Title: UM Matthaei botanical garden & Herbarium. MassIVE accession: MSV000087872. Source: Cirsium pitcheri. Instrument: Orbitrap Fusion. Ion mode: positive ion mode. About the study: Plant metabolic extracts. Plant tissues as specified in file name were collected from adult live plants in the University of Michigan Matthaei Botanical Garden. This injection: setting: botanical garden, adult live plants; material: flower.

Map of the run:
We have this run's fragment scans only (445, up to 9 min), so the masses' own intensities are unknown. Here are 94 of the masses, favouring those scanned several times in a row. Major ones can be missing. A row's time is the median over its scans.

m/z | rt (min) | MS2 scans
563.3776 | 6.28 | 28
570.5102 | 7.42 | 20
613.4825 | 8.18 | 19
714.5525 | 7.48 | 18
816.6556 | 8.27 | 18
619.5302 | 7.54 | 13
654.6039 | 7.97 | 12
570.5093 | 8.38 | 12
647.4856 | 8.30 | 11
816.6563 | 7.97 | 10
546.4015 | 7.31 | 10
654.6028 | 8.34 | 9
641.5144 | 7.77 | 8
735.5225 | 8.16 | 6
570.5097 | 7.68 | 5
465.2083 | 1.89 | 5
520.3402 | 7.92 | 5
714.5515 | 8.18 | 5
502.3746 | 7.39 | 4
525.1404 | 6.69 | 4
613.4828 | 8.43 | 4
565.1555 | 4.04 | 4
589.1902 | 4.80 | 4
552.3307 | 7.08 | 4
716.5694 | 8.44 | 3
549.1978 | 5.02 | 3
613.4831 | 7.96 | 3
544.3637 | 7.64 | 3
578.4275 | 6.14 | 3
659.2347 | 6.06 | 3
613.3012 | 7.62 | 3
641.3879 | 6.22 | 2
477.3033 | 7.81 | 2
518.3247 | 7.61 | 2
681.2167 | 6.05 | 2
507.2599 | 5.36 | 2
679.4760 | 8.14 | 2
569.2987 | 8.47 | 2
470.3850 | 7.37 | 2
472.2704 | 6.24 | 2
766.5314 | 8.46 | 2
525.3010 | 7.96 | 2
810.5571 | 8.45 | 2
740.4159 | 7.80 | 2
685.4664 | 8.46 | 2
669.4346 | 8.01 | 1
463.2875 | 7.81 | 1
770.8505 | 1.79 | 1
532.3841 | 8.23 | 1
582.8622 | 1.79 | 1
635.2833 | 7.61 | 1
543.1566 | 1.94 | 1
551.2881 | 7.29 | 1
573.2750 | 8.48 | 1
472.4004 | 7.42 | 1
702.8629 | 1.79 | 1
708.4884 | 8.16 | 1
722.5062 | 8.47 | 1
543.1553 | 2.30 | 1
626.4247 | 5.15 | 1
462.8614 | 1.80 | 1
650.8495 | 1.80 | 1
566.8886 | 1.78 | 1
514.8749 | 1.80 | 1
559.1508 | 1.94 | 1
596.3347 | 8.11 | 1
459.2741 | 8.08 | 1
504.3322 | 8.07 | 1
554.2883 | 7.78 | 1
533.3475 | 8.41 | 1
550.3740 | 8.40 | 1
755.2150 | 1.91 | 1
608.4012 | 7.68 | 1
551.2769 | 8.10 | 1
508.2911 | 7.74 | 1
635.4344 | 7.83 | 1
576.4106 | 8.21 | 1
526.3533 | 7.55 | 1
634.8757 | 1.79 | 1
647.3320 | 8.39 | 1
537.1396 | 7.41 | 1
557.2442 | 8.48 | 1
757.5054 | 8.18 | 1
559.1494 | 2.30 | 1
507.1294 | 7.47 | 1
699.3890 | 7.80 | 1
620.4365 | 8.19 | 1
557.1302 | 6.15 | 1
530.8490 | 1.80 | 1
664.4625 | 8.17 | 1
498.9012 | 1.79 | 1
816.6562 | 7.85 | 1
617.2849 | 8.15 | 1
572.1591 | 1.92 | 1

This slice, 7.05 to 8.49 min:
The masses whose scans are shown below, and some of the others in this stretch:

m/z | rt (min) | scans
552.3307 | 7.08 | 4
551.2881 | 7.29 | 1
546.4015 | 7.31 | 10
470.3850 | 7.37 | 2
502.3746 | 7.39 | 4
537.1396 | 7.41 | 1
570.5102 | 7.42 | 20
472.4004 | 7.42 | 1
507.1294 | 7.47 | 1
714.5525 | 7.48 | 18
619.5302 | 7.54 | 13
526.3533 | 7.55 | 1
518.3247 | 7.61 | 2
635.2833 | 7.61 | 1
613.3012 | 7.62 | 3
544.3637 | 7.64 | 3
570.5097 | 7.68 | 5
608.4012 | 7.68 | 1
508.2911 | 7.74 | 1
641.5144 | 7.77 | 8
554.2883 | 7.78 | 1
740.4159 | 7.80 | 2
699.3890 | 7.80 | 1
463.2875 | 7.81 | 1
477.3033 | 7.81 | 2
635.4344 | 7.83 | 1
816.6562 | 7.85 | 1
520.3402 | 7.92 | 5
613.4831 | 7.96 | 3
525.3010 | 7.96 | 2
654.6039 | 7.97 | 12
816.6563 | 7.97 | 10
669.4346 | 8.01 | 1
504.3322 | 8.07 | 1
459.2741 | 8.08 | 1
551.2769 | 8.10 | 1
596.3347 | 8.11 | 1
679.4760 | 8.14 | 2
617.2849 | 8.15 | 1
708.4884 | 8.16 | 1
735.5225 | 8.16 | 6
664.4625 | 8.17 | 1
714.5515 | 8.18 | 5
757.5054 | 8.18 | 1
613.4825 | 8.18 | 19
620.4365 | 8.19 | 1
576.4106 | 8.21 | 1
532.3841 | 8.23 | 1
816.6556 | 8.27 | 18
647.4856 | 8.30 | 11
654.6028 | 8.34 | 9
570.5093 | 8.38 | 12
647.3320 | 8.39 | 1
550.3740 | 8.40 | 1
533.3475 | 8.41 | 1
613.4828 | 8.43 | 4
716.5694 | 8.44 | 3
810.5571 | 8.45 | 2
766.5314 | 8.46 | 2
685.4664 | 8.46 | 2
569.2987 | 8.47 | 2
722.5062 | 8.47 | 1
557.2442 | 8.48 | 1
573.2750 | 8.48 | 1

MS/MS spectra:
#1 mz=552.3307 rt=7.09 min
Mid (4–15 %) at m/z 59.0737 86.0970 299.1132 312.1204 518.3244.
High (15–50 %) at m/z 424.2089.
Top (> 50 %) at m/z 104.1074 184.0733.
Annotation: A weak lead: LPC 18:2;O2, C26H50NO9P, [M+H]+.
Peak assignments: 86.0970 C5H12N+; 104.1074 C5H14NO+; 184.0733 C5H15NO4P+; 312.1204 C11H23NO7P+; 424.2089 C18H35NO8P+ (loss of C8H16O)

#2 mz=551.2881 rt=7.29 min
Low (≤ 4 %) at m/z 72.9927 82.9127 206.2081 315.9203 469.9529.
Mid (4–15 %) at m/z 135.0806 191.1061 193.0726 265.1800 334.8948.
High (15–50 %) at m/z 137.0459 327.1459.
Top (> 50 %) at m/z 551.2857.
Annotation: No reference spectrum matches. No confident formula. Low-mass fragments fit 137.0459 C5H5N4O+, 135.0806 C9H11O+, 72.9927 C2HO3+.

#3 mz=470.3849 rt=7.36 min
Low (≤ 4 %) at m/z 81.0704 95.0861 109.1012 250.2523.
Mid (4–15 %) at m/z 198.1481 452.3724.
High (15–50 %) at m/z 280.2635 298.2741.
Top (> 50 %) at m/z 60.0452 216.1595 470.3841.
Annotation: A weak lead: Cer 27:2;O4, C27H51NO5, [M+H]+.
Peak assignments: 60.0452 C2H6NO+; 81.0704 C6H9+; 95.0861 C7H11+; 109.1012 C8H13+; 198.1481 C11H20NO2+; 216.1595 C11H22NO3+; 250.2523 C17H32N+; 280.2635 C18H34NO+ (loss of C9H18O4); 298.2741 C18H36NO2+ (loss of C9H16O3); 452.3724 C27H50NO4+ (loss of H2O); 470.3841 C27H52NO5+ (precursor)

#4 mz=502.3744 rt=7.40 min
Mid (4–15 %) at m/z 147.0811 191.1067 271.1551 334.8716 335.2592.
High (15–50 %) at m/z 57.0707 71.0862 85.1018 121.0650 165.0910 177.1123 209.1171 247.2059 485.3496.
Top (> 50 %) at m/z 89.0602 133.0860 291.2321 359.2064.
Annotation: Ion C27H52NO7+, likely [M+NH4]+ of C27H48O7; structure open.
Ranked candidates for C27H48O7 [M+NH4]+: CCCCCCC(C)(C)c1ccc(OCCOCCOCCOCCOCCOCCO)cc1 (21%); CCCCCCCCCc1ccc(OCCOCCOCCOCCOCCOCCO)cc1 (14%); none of these (65%)
Peak assignments: 57.0707 C4H9+; 71.0862 C5H11+; 85.1018 C6H13+; 121.0650 C8H9O+; 147.0811 C10H11O+; 165.0910 C10H13O2+; 191.1067 C12H15O2+; 209.1171 C12H17O3+; 247.2059 C17H27O+; 271.1551 C14H23O5+; 359.2064 C18H31O7+ (loss of C9H21N); 485.3496 C27H49O7+ (loss of NH3)

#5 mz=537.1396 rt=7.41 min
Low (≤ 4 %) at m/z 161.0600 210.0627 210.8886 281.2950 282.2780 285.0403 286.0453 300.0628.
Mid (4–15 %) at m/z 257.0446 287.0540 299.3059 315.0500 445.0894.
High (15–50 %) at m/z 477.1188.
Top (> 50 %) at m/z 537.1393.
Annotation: Best ion formula, uncertain: C26H26NaO11+. Another ion of the same compound would help confirm this.
Peak assignments: 161.0600 C10H9O2+; 257.0446 C14H9O5+; 285.0403 C15H9O6+; 300.0628 C16H12O6+•; 315.0500 C16H11O7+; 445.0894 C23H18NaO8+ (loss of C3H8O3); 477.1188 C26H21O9+; 537.1393 C26H26NaO11+ (precursor)

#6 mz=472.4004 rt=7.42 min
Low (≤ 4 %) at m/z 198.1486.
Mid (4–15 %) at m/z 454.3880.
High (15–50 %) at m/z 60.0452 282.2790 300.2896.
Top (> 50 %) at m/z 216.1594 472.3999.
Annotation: A weak lead: Cer 27:1;O4, C27H53NO5, [M+H]+.
Peak assignments: 60.0452 C2H6NO+; 198.1486 C11H20NO2+; 216.1594 C11H22NO3+; 282.2790 C18H36NO+ (loss of C9H18O4); 300.2896 C18H38NO2+ (loss of C9H16O3); 454.3880 C27H52NO4+ (loss of H2O); 472.3999 C27H54NO5+ (precursor)

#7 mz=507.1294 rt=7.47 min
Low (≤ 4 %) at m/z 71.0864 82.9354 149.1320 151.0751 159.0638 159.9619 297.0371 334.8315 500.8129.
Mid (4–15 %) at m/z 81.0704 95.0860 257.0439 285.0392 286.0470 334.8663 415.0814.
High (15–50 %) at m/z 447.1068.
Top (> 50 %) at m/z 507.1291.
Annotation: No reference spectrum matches. Tentative formulas, best first: C22H28NaO10S+ 0.13. Low-mass fragments fit 149.1320 C11H17+, 95.0860 C7H11+, 81.0704 C6H9+, 71.0864 C5H11+.

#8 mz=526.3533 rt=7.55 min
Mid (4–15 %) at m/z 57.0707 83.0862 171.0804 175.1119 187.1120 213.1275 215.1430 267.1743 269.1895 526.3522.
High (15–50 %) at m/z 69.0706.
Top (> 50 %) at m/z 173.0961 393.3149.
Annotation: Best ion formula, uncertain: C32H48NO5+.
Peak assignments: 57.0707 C4H9+; 69.0706 C5H9+; 83.0862 C6H11+; 171.0804 C12H11O+; 173.0961 C12H13O+; 175.1119 C12H15O+; 187.1120 C13H15O+; 213.1275 C15H17O+; 215.1430 C15H19O+; 267.1743 C19H23O+; 269.1895 C19H25O+; 393.3149 C28H41O+ (loss of C4H7NO4); 526.3522 C32H48NO5+ (precursor)

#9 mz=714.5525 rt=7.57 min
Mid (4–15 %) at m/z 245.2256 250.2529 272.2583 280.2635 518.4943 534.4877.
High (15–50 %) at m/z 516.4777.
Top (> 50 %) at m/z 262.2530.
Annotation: A weak lead: HexCer 34:2;O3, C40H75NO9, [M+H]+.
Peak assignments: 245.2256 C18H29+; 250.2529 C17H32N+; 262.2530 C18H32N+; 272.2583 C16H34NO2+; 280.2635 C18H34NO+; 516.4777 C34H62NO2+ (loss of C6H14O7); 518.4943 C34H64NO2+ (loss of C6H12O7); 534.4877 C34H64NO3+ (loss of C6H12O6)

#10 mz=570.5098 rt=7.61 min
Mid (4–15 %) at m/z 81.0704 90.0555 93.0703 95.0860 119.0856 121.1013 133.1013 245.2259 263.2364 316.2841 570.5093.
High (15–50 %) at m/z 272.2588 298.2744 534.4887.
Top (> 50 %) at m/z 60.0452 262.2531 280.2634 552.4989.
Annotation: Ion C34H68NO5+, likely [M+H]+ of C34H67NO5; structure open.
Peak assignments: 60.0452 C2H6NO+; 81.0704 C6H9+; 90.0555 C3H8NO2+; 93.0703 C7H9+; 95.0860 C7H11+; 119.0856 C9H11+; 121.1013 C9H13+; 133.1013 C10H13+; 245.2259 C18H29+; 262.2531 C18H32N+; 263.2364 C18H31O+; 272.2588 C16H34NO2+; 280.2634 C18H34NO+; 298.2744 C18H36NO2+; 316.2841 C18H38NO3+; 534.4887 C34H64NO3+ (loss of 2 H2O); 552.4989 C34H66NO4+ (loss of H2O); 570.5093 C34H68NO5+ (precursor)

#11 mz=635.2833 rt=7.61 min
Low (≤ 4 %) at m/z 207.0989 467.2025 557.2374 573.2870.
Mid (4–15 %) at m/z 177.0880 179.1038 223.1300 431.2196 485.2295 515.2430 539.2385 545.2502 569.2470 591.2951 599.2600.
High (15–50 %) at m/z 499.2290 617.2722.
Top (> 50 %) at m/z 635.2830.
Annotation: Best ion formula, uncertain: C34H44NaO10+.
Peak assignments: 177.0880 C9H14NaO2+; 179.1038 C9H16NaO2+; 207.0989 C10H16NaO3+; 223.1300 C11H20NaO3+; 431.2196 C26H32NaO4+; 467.2025 C25H32NaO7+ (loss of C9H12O3); 485.2295 C29H34NaO5+ (loss of C5H10O5); 499.2290 C26H36NaO8+ (loss of C8H8O2); 545.2502 C31H38NaO7+ (loss of C3H6O3); 557.2374 C28H38NaO10+ (loss of C6H6); 591.2951 C33H44NaO8+ (loss of CO2); 617.2722 C34H42NaO9+ (loss of H2O); 635.2830 C34H44NaO10+ (precursor)

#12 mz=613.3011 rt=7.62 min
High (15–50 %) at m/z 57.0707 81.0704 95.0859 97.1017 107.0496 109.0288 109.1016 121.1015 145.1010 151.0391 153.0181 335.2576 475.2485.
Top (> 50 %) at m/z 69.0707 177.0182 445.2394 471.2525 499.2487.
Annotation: Ion C34H45O10+, likely [M+H]+ of C34H44O10; structure open.
Ranked candidates for C34H44O10 [M+H]+: Iso-D8646-2-6, CCC(C)CC(C)C=C(C=C(C)C=CC=CC=CC=CC=Cc1cc(O)c(C2OC(CO)C(O)C(O)C2O)c(=O)o1)C(=O)O (26%); Orevactaene, CCC(C)CC(C)C=C(C=C(C)C=CC=CC=CC=CC=Cc1cc2c(c(=O)o1)C(O)C(O)C(C(O)C(O)CO)O2)C(=O)O (8%); none of these (66%)
Peak assignments: 57.0707 C4H9+; 69.0707 C5H9+; 81.0704 C6H9+; 95.0859 C7H11+; 97.1017 C7H13+; 107.0496 C7H7O+; 109.0288 C6H5O2+; 109.1016 C8H13+; 121.1015 C9H13+; 145.1010 C11H13+; 151.0391 C8H7O3+; 153.0181 C7H5O4+; 177.0182 C9H5O4+; 335.2576 C21H35O3+; 445.2394 C29H33O4+ (loss of C5H12O6); 471.2525 C31H35O4+; 475.2485 C30H35O5+ (loss of C4H10O5); 499.2487 C32H35O5+

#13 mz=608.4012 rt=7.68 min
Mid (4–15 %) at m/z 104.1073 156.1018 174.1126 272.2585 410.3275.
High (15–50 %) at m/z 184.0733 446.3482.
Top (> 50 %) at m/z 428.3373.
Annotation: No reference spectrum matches. Tentative formulas, best first: C30H58NO11+ 0.59. If C30H58NO11+: assigned ions: 446.3482 C24H48NO6+, 428.3373 C24H46NO5+, 410.3275 C24H44NO4+, 272.2585 C16H34NO2+, 174.1126 C8H16NO3+, 156.1018 C8H14NO2+. Neutral losses: C6H10O5 to 446.3482, C6H12O6 to 428.3373.

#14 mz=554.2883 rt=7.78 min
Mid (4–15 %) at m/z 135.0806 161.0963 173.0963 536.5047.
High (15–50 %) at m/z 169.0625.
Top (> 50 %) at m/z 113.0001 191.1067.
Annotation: Best ion formula, uncertain: C28H45NO8P+.
Peak assignments: 113.0001 CH6O4P+; 135.0806 C9H11O+; 161.0963 C11H13O+; 169.0625 C5H14O4P+; 173.0963 C12H13O+; 191.1067 C12H15O2+

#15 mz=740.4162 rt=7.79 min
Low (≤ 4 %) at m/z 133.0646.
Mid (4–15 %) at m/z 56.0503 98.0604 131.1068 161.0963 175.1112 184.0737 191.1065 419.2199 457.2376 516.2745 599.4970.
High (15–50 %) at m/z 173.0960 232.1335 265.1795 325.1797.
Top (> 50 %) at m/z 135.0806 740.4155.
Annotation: Best ion formula, uncertain: C45H58NO8+.
Peak assignments: 56.0503 C3H6N+; 98.0604 C5H8NO+; 131.1068 C7H15O2+; 133.0646 C9H9O+; 135.0806 C9H11O+; 161.0963 C11H13O+; 173.0960 C12H13O+; 175.1112 C12H15O+; 191.1065 C12H15O2+; 232.1335 C14H18NO2+; 265.1795 C16H25O3+; 325.1797 C21H25O3+; 419.2199 C27H31O4+; 457.2376 C30H33O4+; 516.2745 C32H38NO5+; 740.4155 C45H58NO8+ (precursor)

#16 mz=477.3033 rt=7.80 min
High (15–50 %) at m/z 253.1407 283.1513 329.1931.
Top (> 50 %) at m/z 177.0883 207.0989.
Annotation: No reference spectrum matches. No confident formula.

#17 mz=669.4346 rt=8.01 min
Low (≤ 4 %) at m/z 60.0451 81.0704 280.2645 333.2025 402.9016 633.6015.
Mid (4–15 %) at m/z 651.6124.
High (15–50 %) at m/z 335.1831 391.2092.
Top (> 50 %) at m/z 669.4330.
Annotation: Best ion formula, uncertain: C38H62NaO8+.
Peak assignments: 81.0704 C6H9+; 333.2025 C18H30NaO4+; 335.1831 C17H28NaO5+; 391.2092 C20H32NaO6+; 669.4330 C38H62NaO8+ (precursor)

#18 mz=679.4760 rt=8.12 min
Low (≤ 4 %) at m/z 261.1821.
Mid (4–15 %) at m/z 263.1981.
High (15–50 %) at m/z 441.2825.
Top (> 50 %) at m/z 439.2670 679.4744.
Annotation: Ion C37H68NaO9+, likely [M+Na]+ of C37H68O9; structure open.
Peak assignments: 261.1821 C15H26NaO2+; 263.1981 C15H28NaO2+; 439.2670 C22H40NaO7+; 441.2825 C22H42NaO7+; 679.4744 C37H68NaO9+ (precursor)

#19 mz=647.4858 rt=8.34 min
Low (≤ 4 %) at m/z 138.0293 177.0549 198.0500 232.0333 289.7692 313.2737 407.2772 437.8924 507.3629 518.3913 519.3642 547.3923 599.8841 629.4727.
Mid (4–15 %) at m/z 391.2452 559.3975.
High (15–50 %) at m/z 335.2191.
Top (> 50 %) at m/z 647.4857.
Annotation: Ion C37H68NaO7+, likely [M+Na]+ of C37H68O7; structure open.
Peak assignments: 177.0549 C10H9O3+; 313.2737 C19H37O3+; 335.2191 C18H32NaO4+; 391.2452 C21H36NaO5+; 407.2772 C22H40NaO5+; 519.3642 C29H52NaO6+ (loss of C8H16O); 559.3975 C32H56NaO6+ (loss of C5H12O); 629.4727 C37H66NaO6+ (loss of H2O); 647.4857 C37H68NaO7+ (precursor)

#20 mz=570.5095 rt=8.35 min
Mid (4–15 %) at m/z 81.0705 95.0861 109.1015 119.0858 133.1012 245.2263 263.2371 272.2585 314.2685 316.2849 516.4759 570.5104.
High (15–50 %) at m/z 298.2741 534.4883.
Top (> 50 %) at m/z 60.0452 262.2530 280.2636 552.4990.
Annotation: Ion C34H68NO5+, likely [M+H]+ of C34H67NO5; structure open.
Peak assignments: 60.0452 C2H6NO+; 81.0705 C6H9+; 95.0861 C7H11+; 109.1015 C8H13+; 119.0858 C9H11+; 133.1012 C10H13+; 245.2263 C18H29+; 262.2530 C18H32N+; 263.2371 C18H31O+; 272.2585 C16H34NO2+; 280.2636 C18H34NO+; 298.2741 C18H36NO2+; 314.2685 C18H36NO3+; 316.2849 C18H38NO3+; 534.4883 C34H64NO3+ (loss of 2 H2O); 552.4990 C34H66NO4+ (loss of H2O); 570.5104 C34H68NO5+ (precursor)

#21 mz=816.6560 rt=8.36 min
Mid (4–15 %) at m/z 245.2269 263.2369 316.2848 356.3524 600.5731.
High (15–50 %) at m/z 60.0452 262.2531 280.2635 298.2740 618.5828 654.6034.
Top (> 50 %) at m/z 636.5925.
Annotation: A weak lead: HexCer 40:1;O4, C46H89NO10, [M+H]+.
Peak assignments: 60.0452 C2H6NO+; 245.2269 C18H29+; 262.2531 C18H32N+; 263.2369 C18H31O+; 280.2635 C18H34NO+; 298.2740 C18H36NO2+; 316.2848 C18H38NO3+; 356.3524 C22H46NO2+; 618.5828 C40H76NO3+ (loss of C6H14O7); 636.5925 C40H78NO4+ (loss of C6H12O6); 654.6034 C40H80NO5+ (loss of C6H10O5)

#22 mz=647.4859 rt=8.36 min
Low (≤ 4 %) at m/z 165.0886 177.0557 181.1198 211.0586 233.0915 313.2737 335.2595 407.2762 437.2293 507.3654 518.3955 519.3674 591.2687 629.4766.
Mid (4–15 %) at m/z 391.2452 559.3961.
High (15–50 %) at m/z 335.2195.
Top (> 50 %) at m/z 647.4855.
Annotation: Best ion formula, uncertain: C37H68NaO7+.
Peak assignments: 165.0886 C8H14NaO2+; 177.0557 C10H9O3+; 181.1198 C9H18NaO2+; 211.0586 C8H12NaO5+; 313.2737 C19H37O3+; 335.2195 C18H32NaO4+; 335.2595 C21H35O3+; 391.2452 C21H36NaO5+; 407.2762 C22H40NaO5+; 507.3654 C28H52NaO6+ (loss of C9H16O); 519.3674 C29H52NaO6+ (loss of C8H16O); 559.3961 C32H56NaO6+ (loss of C5H12O); 629.4766 C37H66NaO6+ (loss of H2O); 647.4855 C37H68NaO7+ (precursor)

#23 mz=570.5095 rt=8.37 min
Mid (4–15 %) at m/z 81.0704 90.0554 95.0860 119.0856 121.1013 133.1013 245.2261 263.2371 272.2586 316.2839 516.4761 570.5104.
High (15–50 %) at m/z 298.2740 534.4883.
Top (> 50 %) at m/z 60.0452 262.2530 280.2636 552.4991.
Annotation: Ion C34H68NO5+, likely [M+H]+ of C34H67NO5; structure open.
Peak assignments: 60.0452 C2H6NO+; 81.0704 C6H9+; 90.0554 C3H8NO2+; 95.0860 C7H11+; 119.0856 C9H11+; 121.1013 C9H13+; 133.1013 C10H13+; 245.2261 C18H29+; 262.2530 C18H32N+; 263.2371 C18H31O+; 272.2586 C16H34NO2+; 280.2636 C18H34NO+; 298.2740 C18H36NO2+; 316.2839 C18H38NO3+; 516.4761 C34H62NO2+ (loss of 3 H2O); 534.4883 C34H64NO3+ (loss of 2 H2O); 552.4991 C34H66NO4+ (loss of H2O); 570.5104 C34H68NO5+ (precursor)

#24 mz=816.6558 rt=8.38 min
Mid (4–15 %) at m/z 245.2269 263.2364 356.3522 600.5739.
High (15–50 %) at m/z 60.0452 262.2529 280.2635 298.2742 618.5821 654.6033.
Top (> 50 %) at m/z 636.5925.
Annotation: A weak lead: HexCer 40:1;O4, C46H89NO10, [M+H]+.
Peak assignments: 60.0452 C2H6NO+; 245.2269 C18H29+; 262.2529 C18H32N+; 263.2364 C18H31O+; 280.2635 C18H34NO+; 298.2742 C18H36NO2+; 356.3522 C22H46NO2+; 618.5821 C40H76NO3+ (loss of C6H14O7); 636.5925 C40H78NO4+ (loss of C6H12O6); 654.6033 C40H80NO5+ (loss of C6H10O5)

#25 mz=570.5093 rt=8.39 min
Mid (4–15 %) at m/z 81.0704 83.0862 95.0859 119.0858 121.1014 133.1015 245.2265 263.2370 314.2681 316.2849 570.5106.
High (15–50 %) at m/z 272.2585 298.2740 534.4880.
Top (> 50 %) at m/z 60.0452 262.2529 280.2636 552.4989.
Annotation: Ion C34H68NO5+, likely [M+H]+ of C34H67NO5; structure open.
Peak assignments: 60.0452 C2H6NO+; 81.0704 C6H9+; 83.0862 C6H11+; 95.0859 C7H11+; 119.0858 C9H11+; 121.1014 C9H13+; 133.1015 C10H13+; 245.2265 C18H29+; 262.2529 C18H32N+; 263.2370 C18H31O+; 272.2585 C16H34NO2+; 280.2636 C18H34NO+; 298.2740 C18H36NO2+; 314.2681 C18H36NO3+; 316.2849 C18H38NO3+; 534.4880 C34H64NO3+ (loss of 2 H2O); 552.4989 C34H66NO4+ (loss of H2O); 570.5106 C34H68NO5+ (precursor)

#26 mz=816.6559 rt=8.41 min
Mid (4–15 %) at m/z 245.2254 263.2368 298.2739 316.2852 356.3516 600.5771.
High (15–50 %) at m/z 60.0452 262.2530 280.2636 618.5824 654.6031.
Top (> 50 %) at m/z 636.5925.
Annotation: A weak lead: HexCer 40:1;O4, C46H89NO10, [M+H]+.
Peak assignments: 60.0452 C2H6NO+; 245.2254 C18H29+; 262.2530 C18H32N+; 263.2368 C18H31O+; 280.2636 C18H34NO+; 298.2739 C18H36NO2+; 316.2852 C18H38NO3+; 356.3516 C22H46NO2+; 618.5824 C40H76NO3+ (loss of C6H14O7); 636.5925 C40H78NO4+ (loss of C6H12O6); 654.6031 C40H80NO5+ (loss of C6H10O5)

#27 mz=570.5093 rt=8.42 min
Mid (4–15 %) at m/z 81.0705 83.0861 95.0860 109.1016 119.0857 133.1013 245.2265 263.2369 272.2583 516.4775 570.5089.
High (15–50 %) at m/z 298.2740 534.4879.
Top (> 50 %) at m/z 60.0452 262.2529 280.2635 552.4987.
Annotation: Ion C34H68NO5+, likely [M+H]+ of C34H67NO5; structure open.
Peak assignments: 60.0452 C2H6NO+; 81.0705 C6H9+; 83.0861 C6H11+; 95.0860 C7H11+; 109.1016 C8H13+; 119.0857 C9H11+; 133.1013 C10H13+; 245.2265 C18H29+; 262.2529 C18H32N+; 263.2369 C18H31O+; 272.2583 C16H34NO2+; 280.2635 C18H34NO+; 298.2740 C18H36NO2+; 516.4775 C34H62NO2+ (loss of 3 H2O); 534.4879 C34H64NO3+ (loss of 2 H2O); 552.4987 C34H66NO4+ (loss of H2O); 570.5089 C34H68NO5+ (precursor)

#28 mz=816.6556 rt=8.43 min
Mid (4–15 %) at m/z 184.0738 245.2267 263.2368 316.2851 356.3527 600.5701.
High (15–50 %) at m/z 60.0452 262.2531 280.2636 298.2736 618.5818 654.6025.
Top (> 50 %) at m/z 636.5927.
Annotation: A weak lead: HexCer 40:1;O4, C46H89NO10, [M+H]+.
Peak assignments: 60.0452 C2H6NO+; 245.2267 C18H29+; 262.2531 C18H32N+; 263.2368 C18H31O+; 280.2636 C18H34NO+; 298.2736 C18H36NO2+; 316.2851 C18H38NO3+; 356.3527 C22H46NO2+; 618.5818 C40H76NO3+ (loss of C6H14O7); 636.5927 C40H78NO4+ (loss of C6H12O6); 654.6025 C40H80NO5+ (loss of C6H10O5)

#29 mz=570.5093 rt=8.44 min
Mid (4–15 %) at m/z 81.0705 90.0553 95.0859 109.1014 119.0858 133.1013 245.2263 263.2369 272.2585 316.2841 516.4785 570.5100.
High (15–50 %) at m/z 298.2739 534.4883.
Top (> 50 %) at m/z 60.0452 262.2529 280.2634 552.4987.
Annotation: Ion C34H68NO5+, likely [M+H]+ of C34H67NO5; structure open.
Peak assignments: 60.0452 C2H6NO+; 81.0705 C6H9+; 90.0553 C3H8NO2+; 95.0859 C7H11+; 109.1014 C8H13+; 119.0858 C9H11+; 133.1013 C10H13+; 245.2263 C18H29+; 262.2529 C18H32N+; 263.2369 C18H31O+; 272.2585 C16H34NO2+; 280.2634 C18H34NO+; 298.2739 C18H36NO2+; 316.2841 C18H38NO3+; 516.4785 C34H62NO2+ (loss of 3 H2O); 534.4883 C34H64NO3+ (loss of 2 H2O); 552.4987 C34H66NO4+ (loss of H2O); 570.5100 C34H68NO5+ (precursor)

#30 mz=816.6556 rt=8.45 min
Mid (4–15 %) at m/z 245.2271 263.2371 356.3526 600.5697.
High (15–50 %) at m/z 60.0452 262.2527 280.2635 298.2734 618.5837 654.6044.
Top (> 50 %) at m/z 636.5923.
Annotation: A weak lead: HexCer 40:1;O4, C46H89NO10, [M+H]+.
Peak assignments: 60.0452 C2H6NO+; 245.2271 C18H29+; 262.2527 C18H32N+; 263.2371 C18H31O+; 280.2635 C18H34NO+; 298.2734 C18H36NO2+; 356.3526 C22H46NO2+; 618.5837 C40H76NO3+ (loss of C6H14O7); 636.5923 C40H78NO4+ (loss of C6H12O6); 654.6044 C40H80NO5+ (loss of C6H10O5)

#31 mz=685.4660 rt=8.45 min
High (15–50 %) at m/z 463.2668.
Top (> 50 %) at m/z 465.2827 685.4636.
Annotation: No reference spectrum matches. Tentative formulas, best first: C39H66NaO8+ 0.23.

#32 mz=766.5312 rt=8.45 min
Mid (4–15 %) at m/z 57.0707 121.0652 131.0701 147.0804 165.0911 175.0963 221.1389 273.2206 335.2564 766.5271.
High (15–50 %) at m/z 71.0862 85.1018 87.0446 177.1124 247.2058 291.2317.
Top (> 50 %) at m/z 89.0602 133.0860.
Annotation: [M+NH4]+ of C39H72O13; a weak lead is CCCCCCCCCc1ccc(OCCOCCOCCOCCOCCOCCOCCOCCOCCOCCOCCOCCO)cc1 or something close to it.
Ranked candidates for C39H72O13 [M+NH4]+: CCCCCCCCCc1ccc(OCCOCCOCCOCCOCCOCCOCCOCCOCCOCCOCCOCCO)cc1 (33%); CCCCCCC(C)(C)c1ccc(OCCOCCOCCOCCOCCOCCOCCOCCOCCOCCOCCOCCO)cc1 (4%); none of these (63%)
Peak assignments: 57.0707 C4H9+; 71.0862 C5H11+; 85.1018 C6H13+; 87.0446 C4H7O2+; 89.0602 C4H9O2+; 121.0652 C8H9O+; 131.0701 C6H11O3+; 133.0860 C6H13O3+; 147.0804 C10H11O+; 165.0911 C10H13O2+; 175.0963 C8H15O4+; 177.1124 C8H17O4+; 221.1389 C10H21O5+; 247.2058 C17H27O+; 273.2206 C19H29O+; 291.2317 C19H31O2+; 766.5271 C39H76NO13+ (precursor)

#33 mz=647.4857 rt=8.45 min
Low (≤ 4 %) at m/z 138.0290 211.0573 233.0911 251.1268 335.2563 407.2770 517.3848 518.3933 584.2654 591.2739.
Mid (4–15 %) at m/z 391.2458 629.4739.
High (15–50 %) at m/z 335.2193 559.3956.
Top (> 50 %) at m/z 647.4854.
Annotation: Ion C37H68NaO7+, likely [M+Na]+ of C37H68O7; structure open.
Peak assignments: 211.0573 C8H12NaO5+; 335.2193 C18H32NaO4+; 335.2563 C19H36NaO3+; 391.2458 C21H36NaO5+; 407.2770 C22H40NaO5+; 517.3848 C30H54NaO5+ (loss of C7H14O2); 559.3956 C32H56NaO6+ (loss of C5H12O); 629.4739 C37H66NaO6+ (loss of H2O); 647.4854 C37H68NaO7+ (precursor)

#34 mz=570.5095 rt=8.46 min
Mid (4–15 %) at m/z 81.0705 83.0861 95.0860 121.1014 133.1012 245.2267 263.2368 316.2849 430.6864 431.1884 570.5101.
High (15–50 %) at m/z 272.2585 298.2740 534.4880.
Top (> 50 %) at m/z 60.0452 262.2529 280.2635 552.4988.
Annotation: Ion C34H68NO5+, likely [M+H]+ of C34H67NO5; structure open.
Peak assignments: 60.0452 C2H6NO+; 81.0705 C6H9+; 83.0861 C6H11+; 95.0860 C7H11+; 121.1014 C9H13+; 133.1012 C10H13+; 245.2267 C18H29+; 262.2529 C18H32N+; 263.2368 C18H31O+; 272.2585 C16H34NO2+; 280.2635 C18H34NO+; 298.2740 C18H36NO2+; 316.2849 C18H38NO3+; 534.4880 C34H64NO3+ (loss of 2 H2O); 552.4988 C34H66NO4+ (loss of H2O); 570.5101 C34H68NO5+ (precursor)

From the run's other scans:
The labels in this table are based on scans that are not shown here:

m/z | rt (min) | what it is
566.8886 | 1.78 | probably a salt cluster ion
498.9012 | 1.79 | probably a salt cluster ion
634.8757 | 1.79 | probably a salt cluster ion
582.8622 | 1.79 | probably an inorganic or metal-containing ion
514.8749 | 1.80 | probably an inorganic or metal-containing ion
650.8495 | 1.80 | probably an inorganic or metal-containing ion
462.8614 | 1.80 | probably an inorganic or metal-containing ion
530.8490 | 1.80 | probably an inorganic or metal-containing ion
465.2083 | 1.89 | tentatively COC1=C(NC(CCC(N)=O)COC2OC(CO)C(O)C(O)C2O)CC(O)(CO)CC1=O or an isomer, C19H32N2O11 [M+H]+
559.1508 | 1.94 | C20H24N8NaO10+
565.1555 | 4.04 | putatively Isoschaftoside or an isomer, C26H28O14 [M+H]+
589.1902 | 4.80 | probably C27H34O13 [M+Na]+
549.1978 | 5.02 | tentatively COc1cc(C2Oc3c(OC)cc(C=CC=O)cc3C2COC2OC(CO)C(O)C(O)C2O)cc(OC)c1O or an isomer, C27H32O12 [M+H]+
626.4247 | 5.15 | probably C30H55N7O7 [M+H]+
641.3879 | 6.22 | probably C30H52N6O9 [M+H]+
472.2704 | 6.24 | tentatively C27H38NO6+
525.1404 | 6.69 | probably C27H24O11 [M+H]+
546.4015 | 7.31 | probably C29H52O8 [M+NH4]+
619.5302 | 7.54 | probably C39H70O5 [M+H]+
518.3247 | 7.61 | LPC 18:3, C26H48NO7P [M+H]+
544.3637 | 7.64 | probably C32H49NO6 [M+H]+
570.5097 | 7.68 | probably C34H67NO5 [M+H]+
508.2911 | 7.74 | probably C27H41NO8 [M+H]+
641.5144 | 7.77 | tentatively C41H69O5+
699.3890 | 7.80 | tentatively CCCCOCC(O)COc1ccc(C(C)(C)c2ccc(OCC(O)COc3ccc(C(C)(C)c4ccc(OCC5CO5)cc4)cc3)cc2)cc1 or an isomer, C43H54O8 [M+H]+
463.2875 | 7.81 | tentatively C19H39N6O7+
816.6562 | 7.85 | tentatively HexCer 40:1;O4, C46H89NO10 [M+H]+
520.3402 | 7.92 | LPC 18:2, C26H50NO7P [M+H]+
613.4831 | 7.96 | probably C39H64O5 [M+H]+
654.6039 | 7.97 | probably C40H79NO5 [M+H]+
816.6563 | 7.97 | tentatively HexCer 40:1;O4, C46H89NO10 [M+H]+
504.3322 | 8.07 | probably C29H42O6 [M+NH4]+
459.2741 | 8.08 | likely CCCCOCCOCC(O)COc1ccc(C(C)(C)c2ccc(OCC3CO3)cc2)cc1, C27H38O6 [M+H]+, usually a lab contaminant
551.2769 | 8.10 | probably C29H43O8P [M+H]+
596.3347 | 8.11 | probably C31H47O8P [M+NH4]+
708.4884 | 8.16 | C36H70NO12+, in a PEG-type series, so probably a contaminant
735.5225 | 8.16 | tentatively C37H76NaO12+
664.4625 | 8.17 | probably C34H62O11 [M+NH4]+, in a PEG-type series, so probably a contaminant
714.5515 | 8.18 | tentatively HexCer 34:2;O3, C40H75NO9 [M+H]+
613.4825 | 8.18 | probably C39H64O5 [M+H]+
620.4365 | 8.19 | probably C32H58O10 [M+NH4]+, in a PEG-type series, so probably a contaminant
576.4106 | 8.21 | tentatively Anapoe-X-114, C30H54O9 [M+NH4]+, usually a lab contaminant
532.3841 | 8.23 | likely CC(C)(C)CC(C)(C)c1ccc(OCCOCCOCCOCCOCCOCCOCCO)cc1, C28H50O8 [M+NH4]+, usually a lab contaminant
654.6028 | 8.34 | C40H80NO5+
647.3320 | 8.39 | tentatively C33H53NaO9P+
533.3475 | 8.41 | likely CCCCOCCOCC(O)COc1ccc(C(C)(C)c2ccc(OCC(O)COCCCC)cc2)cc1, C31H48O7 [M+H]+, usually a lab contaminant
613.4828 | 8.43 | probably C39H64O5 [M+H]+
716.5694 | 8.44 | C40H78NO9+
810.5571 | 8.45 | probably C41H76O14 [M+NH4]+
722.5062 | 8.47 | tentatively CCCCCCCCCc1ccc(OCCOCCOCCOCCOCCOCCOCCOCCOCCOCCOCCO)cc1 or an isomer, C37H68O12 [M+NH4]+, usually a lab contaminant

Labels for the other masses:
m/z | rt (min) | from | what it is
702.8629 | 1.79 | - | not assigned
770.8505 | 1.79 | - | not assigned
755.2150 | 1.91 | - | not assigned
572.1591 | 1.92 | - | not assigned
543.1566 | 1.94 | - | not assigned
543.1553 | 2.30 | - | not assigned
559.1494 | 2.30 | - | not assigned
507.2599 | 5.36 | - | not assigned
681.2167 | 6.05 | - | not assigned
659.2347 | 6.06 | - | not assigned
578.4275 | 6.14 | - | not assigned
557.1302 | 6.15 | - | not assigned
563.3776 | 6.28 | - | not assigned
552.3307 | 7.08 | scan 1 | tentatively LPC 18:2;O2, C26H50NO9P [M+H]+
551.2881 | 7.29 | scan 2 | not assigned
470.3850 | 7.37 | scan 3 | tentatively Cer 27:2;O4, C27H51NO5 [M+H]+
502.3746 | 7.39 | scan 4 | probably C27H48O7 [M+NH4]+
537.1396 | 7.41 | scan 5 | tentatively C26H26NaO11+
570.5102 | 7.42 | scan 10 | probably C34H67NO5 [M+H]+
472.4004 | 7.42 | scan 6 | tentatively Cer 27:1;O4, C27H53NO5 [M+H]+
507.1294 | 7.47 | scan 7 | not assigned
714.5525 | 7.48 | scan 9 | tentatively HexCer 34:2;O3, C40H75NO9 [M+H]+
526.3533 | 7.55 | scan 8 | tentatively C32H48NO5+
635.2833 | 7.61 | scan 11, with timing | probably [M+Na]+ of the molecule that gives 613.3012 (C34H44O10)
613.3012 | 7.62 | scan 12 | probably C34H44O10 [M+H]+
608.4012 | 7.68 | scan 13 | not assigned
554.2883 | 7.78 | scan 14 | tentatively C28H45NO8P+
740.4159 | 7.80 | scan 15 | tentatively C45H58NO8+
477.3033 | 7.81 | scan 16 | not assigned
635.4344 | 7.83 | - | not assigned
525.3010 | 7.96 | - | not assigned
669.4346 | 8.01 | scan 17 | tentatively C38H62NaO8+
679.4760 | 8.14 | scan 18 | probably C37H68O9 [M+Na]+
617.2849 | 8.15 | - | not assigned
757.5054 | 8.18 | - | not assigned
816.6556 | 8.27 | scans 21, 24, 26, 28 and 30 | tentatively HexCer 40:1;O4, C46H89NO10 [M+H]+
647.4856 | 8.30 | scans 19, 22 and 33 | probably C37H68O7 [M+Na]+
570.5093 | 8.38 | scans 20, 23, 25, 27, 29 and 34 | probably C34H67NO5 [M+H]+
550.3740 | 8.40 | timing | probably [M+NH4]+ of the molecule that gives 533.3475 (C31H48O7), usually a lab contaminant
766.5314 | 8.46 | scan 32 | tentatively CCCCCCCCCc1ccc(OCCOCCOCCOCCOCCOCCOCCOCCOCCOCCOCCOCCO)cc1 or an isomer, C39H72O13 [M+NH4]+, usually a lab contaminant
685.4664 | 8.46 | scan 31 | not assigned
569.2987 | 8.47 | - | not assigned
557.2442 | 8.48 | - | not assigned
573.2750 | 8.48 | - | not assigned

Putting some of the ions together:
- At 7.62 min, 2 masses probably come from one molecule, C34H44O10: 613.3012 [M+H]+ and 635.2833 [M+Na]+.
- At 8.41 min, 2 masses probably come from one molecule, likely CCCCOCCOCC(O)COc1ccc(C(C)(C)c2ccc(OCC(O)COCCCC)cc2)cc1 (C31H48O7), usually a lab contaminant: 533.3475 [M+H]+ and 550.3740 [M+NH4]+.